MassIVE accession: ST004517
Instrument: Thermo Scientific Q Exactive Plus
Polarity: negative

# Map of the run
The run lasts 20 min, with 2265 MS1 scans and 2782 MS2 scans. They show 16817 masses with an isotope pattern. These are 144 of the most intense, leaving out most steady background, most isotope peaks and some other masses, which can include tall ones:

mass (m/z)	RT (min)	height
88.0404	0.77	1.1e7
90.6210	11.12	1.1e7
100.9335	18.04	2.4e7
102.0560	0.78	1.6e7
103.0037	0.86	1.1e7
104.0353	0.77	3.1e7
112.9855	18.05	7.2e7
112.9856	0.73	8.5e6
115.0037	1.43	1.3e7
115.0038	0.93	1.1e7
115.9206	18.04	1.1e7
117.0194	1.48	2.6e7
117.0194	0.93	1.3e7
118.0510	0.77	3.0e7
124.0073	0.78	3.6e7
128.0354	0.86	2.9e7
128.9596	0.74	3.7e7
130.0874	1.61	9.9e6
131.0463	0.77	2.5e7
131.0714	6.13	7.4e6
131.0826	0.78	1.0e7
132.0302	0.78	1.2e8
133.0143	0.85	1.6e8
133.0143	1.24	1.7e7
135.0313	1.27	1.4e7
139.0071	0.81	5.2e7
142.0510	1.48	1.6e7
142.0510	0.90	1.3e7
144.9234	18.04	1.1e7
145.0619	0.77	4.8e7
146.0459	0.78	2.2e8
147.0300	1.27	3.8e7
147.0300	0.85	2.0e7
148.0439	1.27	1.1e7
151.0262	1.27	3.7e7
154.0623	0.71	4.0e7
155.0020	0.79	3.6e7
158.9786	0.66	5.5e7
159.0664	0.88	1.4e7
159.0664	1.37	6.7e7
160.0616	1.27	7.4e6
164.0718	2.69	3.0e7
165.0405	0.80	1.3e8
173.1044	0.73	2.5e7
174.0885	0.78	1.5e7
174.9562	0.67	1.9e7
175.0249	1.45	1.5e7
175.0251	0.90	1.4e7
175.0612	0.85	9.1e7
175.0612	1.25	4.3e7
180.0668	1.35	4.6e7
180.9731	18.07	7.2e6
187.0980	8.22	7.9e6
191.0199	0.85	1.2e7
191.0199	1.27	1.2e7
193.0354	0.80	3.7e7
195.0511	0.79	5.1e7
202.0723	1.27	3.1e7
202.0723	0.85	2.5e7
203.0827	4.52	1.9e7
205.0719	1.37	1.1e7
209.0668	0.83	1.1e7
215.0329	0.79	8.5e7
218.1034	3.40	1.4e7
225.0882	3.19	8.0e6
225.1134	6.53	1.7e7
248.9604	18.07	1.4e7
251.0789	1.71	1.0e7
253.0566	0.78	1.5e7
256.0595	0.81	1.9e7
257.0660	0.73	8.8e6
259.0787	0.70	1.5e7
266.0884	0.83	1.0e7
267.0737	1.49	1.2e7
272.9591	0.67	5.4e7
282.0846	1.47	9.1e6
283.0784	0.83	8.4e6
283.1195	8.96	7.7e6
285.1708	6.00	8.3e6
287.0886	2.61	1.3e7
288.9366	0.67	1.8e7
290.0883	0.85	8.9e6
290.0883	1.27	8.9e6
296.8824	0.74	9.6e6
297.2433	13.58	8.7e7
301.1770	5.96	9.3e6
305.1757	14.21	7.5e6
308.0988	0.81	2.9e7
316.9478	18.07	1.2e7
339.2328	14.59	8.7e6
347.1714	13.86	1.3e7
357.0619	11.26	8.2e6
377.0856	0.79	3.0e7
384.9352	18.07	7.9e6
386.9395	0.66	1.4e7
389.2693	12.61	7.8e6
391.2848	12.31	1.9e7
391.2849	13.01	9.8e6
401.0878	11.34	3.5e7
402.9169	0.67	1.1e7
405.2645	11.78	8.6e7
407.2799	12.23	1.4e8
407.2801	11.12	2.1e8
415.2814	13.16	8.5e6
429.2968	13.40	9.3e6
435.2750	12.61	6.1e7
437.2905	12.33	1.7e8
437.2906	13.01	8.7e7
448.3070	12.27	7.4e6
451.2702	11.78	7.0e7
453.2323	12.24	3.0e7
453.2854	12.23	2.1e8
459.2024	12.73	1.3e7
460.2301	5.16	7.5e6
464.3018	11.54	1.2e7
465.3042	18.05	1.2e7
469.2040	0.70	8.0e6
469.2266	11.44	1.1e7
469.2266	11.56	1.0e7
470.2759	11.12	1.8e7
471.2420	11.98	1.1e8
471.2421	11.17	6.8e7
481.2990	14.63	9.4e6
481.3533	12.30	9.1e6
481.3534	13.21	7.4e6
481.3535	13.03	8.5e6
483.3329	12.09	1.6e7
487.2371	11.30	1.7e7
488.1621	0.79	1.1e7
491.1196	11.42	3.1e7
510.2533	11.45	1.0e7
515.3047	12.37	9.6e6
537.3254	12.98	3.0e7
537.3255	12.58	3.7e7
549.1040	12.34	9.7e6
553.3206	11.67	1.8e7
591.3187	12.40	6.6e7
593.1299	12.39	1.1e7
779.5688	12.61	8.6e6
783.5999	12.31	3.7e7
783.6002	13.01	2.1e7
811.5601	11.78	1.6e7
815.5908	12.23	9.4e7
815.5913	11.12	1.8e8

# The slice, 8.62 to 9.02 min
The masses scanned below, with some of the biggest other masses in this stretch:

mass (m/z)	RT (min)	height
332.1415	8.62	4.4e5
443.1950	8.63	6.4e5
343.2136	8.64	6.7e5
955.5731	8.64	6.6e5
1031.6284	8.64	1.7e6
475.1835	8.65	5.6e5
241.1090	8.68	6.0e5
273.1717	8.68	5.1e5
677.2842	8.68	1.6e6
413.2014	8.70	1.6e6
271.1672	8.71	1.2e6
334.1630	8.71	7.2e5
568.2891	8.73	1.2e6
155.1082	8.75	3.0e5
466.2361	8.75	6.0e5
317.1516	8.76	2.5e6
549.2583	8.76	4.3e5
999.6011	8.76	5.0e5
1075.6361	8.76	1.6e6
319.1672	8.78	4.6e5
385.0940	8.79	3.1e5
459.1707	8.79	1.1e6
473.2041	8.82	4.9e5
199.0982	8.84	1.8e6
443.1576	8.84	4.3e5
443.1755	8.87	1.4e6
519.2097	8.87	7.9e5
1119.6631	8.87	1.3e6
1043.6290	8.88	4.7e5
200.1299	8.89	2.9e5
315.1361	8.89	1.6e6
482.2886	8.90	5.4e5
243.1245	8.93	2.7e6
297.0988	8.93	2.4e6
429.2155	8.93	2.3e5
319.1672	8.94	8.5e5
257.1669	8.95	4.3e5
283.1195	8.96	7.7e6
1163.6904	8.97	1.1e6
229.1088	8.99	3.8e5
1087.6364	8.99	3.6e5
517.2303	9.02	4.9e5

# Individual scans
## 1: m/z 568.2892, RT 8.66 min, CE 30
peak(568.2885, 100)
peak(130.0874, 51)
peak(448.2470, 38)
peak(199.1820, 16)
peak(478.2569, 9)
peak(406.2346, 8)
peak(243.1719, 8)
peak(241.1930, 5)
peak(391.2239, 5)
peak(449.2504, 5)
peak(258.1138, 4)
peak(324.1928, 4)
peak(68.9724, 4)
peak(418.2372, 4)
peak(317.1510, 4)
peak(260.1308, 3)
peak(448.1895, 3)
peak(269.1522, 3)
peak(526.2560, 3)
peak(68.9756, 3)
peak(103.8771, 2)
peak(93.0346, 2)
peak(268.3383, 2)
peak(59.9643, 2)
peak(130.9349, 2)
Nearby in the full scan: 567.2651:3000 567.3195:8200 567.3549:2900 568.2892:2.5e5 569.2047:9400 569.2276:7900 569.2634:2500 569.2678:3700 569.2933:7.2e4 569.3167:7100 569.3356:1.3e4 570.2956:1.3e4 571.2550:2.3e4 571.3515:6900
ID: Assigned ions: 199.1820 C11H23N2O-, 130.0874 C6H12NO2-. C27H42N3O10-; most likely C27H43N3O10 as [M-H]-. No structure assigned. Confidence 0.96.

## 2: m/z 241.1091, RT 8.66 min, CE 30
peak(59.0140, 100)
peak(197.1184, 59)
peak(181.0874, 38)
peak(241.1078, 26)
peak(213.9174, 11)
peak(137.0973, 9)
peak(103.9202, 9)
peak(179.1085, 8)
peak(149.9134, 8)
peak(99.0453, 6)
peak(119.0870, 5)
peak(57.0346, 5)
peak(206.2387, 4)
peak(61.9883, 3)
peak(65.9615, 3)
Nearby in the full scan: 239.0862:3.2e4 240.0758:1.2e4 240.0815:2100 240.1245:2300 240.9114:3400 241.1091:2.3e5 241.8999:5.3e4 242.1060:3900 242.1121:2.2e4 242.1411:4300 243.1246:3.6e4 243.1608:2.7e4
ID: Peaks explained: 197.1184 C11H17O3-, 181.0874 C10H13O3-, 179.1085 C11H15O2-, 137.0973 C9H13O-, 99.0453 C5H7O2-, 59.0140 C2H3O2-. Ion formula C12H17O5-; adduct and structure open. Confidence 1.00.

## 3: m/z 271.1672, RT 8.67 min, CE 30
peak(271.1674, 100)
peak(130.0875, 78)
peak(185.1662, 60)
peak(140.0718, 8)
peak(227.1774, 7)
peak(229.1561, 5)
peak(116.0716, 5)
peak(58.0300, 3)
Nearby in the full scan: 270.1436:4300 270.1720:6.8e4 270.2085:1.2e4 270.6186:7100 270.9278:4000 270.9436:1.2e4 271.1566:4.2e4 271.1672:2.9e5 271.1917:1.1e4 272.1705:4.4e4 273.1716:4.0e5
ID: C13H23N2O4-; most likely C13H24N2O4 as [M-H]-. No structure assigned. Confidence 0.99.

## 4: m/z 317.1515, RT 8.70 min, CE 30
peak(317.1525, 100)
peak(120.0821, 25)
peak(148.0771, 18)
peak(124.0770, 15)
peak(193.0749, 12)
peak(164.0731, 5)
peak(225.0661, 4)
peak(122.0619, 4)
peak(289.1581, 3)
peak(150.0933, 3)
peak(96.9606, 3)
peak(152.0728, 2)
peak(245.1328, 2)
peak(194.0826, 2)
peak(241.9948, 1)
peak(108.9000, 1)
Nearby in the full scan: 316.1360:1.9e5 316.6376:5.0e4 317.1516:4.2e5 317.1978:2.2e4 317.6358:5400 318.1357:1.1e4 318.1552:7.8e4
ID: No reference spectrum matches. Tentative formulas, best first: C17H21N2O4- 0.72. If right, neutral C17H22N2O4, [M-H]-.

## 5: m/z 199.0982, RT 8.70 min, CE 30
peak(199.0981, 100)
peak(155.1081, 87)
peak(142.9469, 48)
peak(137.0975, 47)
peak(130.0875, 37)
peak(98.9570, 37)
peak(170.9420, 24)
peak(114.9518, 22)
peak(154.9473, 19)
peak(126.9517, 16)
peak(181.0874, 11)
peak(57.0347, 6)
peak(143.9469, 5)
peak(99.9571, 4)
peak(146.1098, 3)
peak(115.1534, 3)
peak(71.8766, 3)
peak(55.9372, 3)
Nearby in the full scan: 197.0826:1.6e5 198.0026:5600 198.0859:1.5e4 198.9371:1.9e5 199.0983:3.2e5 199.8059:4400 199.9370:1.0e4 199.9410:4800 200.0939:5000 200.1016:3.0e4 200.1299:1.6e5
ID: Ion formula C10H15O4-; adduct and structure open.

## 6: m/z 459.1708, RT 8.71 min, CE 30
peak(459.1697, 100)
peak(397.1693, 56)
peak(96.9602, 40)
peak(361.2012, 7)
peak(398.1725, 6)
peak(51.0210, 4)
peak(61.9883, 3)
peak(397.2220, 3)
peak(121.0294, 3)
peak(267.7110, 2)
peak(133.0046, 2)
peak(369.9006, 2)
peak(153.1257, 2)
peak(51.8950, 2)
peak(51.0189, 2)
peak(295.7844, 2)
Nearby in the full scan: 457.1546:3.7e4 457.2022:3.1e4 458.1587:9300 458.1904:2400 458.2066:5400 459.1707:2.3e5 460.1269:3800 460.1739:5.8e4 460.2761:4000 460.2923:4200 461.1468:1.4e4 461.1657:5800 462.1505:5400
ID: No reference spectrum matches. Tentative formulas, best first: C22H27N4O5S- 0.70. If right, neutral C22H28N4O5S, [M-H]-.

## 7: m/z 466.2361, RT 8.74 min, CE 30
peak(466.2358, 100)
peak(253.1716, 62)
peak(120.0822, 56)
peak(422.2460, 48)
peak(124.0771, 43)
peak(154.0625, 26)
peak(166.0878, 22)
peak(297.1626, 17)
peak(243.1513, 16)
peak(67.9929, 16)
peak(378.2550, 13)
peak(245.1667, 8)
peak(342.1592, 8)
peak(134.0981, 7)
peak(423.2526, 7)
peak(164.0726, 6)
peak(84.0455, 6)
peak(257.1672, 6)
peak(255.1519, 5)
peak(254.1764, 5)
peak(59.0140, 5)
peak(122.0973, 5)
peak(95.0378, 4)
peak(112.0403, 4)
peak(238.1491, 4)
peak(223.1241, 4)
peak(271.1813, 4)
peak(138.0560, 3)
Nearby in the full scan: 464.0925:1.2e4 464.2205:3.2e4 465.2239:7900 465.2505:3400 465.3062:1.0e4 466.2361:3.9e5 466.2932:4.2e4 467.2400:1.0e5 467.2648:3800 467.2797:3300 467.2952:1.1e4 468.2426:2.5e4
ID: Fragments: 422.2460 C25H32N3O3-, 253.1716 C17H21N2-, 124.0771 C7H10NO-, 120.0822 C8H10N-. C26H32N3O5-; most likely C26H33N3O5 as [M-H]-. No structure assigned. Confidence 0.95.

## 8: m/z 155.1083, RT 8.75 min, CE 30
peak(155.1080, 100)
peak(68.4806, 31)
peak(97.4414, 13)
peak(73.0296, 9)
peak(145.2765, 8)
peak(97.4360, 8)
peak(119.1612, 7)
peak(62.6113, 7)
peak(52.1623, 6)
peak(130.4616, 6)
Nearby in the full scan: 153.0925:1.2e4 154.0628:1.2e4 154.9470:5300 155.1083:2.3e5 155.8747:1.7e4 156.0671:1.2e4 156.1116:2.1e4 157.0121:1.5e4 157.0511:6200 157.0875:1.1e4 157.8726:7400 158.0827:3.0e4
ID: Ion formula C9H15O2-; adduct and structure open. This scan alone may not settle the call.

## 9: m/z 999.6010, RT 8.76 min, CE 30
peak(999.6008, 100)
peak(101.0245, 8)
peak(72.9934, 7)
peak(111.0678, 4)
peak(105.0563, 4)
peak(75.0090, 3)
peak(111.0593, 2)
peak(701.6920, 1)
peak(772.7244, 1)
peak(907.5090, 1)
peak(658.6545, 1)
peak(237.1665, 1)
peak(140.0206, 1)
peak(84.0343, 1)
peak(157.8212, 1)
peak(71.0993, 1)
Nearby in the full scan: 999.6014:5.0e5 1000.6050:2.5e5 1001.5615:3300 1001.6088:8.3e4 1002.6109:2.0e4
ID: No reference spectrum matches. No confident formula.

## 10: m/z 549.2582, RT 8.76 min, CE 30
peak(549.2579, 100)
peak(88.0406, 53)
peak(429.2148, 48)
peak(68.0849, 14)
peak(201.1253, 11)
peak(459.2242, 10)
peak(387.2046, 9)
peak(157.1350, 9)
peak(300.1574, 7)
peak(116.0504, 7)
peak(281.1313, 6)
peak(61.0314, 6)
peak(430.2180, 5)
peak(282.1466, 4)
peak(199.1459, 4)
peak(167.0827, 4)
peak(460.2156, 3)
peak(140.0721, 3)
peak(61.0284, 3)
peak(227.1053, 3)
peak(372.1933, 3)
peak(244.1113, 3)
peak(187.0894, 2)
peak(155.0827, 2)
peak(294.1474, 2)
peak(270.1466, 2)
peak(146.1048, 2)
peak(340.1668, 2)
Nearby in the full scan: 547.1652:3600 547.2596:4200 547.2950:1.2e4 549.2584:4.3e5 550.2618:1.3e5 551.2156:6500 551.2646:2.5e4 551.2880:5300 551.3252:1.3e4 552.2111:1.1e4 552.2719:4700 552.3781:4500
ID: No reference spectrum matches. No confident formula. Neutral losses: C6H10O5 to 387.2046.

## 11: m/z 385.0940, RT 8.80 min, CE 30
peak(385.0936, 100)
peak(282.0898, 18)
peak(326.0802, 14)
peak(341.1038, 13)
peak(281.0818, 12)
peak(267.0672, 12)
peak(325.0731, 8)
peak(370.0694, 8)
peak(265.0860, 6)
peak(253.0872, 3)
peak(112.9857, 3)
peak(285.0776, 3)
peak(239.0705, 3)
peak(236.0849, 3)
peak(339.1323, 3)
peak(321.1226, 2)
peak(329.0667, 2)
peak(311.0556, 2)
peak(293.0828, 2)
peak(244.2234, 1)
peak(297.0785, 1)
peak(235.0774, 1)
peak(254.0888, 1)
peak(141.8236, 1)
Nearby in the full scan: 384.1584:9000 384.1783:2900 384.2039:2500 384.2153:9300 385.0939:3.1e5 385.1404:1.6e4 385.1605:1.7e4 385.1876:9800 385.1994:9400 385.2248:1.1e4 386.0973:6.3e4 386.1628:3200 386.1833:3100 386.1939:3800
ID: Ion formula C20H17O8-; adduct and structure open. Confidence 1.00.

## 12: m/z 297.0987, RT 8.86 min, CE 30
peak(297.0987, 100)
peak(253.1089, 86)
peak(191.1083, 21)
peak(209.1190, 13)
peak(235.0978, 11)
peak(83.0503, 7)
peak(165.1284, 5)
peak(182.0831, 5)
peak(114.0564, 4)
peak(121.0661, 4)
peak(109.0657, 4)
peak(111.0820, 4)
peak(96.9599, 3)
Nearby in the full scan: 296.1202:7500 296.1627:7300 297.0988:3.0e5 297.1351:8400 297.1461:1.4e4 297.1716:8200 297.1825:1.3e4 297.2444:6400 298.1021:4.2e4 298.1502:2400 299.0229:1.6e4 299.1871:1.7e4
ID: C14H17O7-; most likely C14H18O7 as [M-H]-. No structure assigned. Confidence 0.98.

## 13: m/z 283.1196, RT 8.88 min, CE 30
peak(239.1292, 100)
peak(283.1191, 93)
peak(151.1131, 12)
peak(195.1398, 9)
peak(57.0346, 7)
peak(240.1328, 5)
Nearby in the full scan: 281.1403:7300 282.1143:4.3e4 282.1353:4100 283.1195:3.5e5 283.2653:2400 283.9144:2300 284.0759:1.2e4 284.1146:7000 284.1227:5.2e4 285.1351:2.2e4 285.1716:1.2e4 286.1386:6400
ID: Assigned ions: 239.1292 C13H19O4-, 195.1398 C12H19O2-, 151.1131 C10H15O-. C14H19O6-; most likely C14H20O6 as [M-H]-. No structure assigned. Confidence 0.99.
Structure candidates for C14H20O6 [M-H]-, most likely first: 19% Cc1c(CCCC(C)O)oc(CCC(=O)O)c1C(=O)O; 5% CC1OC1C1(C(=O)O)CCCCC1(C(=O)O)C1OC1C; 76% something else

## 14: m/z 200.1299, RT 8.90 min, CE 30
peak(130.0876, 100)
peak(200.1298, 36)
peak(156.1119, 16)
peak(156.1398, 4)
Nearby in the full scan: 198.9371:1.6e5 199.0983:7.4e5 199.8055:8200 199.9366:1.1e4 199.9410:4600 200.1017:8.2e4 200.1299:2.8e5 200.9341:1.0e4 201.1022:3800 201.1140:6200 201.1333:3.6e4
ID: Assigned product ions: 156.1398 C9H18NO-, 130.0876 C6H12NO2-. C10H18NO3-; most likely C10H19NO3 as [M-H]-. No structure assigned. Confidence 0.99. Likely class: Carboxylic acids and derivatives.
Structure candidates for C10H19NO3 [M-H]-, most likely first: 26% C4:0 N-Acyl Leucine, CCCC(=O)NC(CC(C)C)C(=O)O; 5% N-butyryl-isoleucine, CCCC(=O)NC(C(=O)O)C(C)CC; 69% something else

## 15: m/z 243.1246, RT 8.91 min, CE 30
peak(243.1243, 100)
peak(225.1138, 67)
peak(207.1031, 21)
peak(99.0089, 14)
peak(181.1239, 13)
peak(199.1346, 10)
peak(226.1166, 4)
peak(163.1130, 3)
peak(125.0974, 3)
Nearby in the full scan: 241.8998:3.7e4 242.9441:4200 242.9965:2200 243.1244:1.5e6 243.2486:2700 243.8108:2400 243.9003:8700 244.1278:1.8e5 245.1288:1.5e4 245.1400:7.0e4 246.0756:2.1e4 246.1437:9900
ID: Assigned product ions: 225.1138 C12H17O4-, 207.1031 C12H15O3-, 99.0089 C4H3O3-. Level 2: 4-Oxododecanedioic acid | C12H20O5 | [M-H]- | O=C(O)CCCCCCCC(=O)CCC(=O)O

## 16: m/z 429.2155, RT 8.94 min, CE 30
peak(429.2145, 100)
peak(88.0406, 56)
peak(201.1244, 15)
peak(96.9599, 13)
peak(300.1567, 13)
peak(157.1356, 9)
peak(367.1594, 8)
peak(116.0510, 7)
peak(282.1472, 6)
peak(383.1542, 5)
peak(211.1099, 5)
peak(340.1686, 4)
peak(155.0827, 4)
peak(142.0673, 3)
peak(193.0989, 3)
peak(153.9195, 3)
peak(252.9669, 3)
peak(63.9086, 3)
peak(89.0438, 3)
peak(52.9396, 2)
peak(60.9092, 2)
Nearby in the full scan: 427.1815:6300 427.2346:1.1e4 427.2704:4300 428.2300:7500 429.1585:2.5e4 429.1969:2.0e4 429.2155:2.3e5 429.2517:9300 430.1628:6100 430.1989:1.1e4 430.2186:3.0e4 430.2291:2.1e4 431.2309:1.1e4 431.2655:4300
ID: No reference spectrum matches. No confident formula.

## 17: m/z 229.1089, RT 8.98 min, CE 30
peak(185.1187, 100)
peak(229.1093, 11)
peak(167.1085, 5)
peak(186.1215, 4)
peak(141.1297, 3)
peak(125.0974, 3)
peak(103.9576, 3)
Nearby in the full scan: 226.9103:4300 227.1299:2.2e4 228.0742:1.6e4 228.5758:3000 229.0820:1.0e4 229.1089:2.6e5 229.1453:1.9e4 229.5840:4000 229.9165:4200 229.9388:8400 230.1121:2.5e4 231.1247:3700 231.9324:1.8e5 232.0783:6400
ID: Assigned ions: 185.1187 C10H17O3-, 167.1085 C10H15O2-. C11H17O5-; most likely C11H18O5 as [M-H]-. No structure assigned. Confidence 1.00.

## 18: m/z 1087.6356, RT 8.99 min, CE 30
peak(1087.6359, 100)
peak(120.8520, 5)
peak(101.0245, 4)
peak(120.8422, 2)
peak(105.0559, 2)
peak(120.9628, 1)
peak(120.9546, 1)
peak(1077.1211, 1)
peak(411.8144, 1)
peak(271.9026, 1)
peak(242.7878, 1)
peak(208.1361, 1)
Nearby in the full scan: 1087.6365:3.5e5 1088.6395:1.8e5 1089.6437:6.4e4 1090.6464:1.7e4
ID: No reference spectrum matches. No confident formula.

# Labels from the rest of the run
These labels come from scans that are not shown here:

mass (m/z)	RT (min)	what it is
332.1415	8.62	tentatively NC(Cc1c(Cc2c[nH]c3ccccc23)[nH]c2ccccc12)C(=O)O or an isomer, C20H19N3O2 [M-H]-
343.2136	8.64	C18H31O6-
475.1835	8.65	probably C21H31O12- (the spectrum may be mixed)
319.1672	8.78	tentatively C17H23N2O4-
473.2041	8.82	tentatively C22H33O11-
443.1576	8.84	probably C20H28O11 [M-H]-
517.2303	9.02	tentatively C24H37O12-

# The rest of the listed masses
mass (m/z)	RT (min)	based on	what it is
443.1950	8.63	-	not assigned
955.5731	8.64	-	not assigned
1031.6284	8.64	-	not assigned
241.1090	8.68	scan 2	C12H17O5-
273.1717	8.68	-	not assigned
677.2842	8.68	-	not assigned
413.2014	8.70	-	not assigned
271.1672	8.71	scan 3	probably C13H24N2O4 [M-H]-
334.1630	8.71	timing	probably [M+NO3]- of the molecule that gives 271.1672 (C13H24N2O4)
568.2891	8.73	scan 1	probably C27H43N3O10 [M-H]-
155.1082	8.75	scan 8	probably C9H15O2-
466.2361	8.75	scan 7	probably C26H33N3O5 [M-H]-
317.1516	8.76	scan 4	not assigned
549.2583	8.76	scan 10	not assigned
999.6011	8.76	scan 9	not assigned
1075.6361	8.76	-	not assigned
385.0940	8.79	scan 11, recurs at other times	C20H17O8- (perhaps background, or a peak's tail)
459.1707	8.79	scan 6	not assigned
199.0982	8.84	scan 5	probably C10H15O4-
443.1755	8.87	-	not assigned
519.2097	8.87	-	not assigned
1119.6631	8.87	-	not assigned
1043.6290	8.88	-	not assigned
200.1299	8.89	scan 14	probably C10H19NO3 [M-H]-
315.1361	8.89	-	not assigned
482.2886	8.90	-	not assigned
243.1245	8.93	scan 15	putatively 4-Oxododecanedioic acid, C12H20O5 [M-H]-
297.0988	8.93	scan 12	probably C14H18O7 [M-H]-
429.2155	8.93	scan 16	not assigned
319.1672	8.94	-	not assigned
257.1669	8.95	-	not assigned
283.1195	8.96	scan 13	probably C14H20O6 [M-H]-
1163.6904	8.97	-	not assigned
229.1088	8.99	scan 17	probably C11H18O5 [M-H]-
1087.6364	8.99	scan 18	not assigned

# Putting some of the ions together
- At 8.71 min, 2 masses probably come from one molecule, C13H24N2O4: 271.1672 [M-H]- and 334.1630 [M+NO3]-.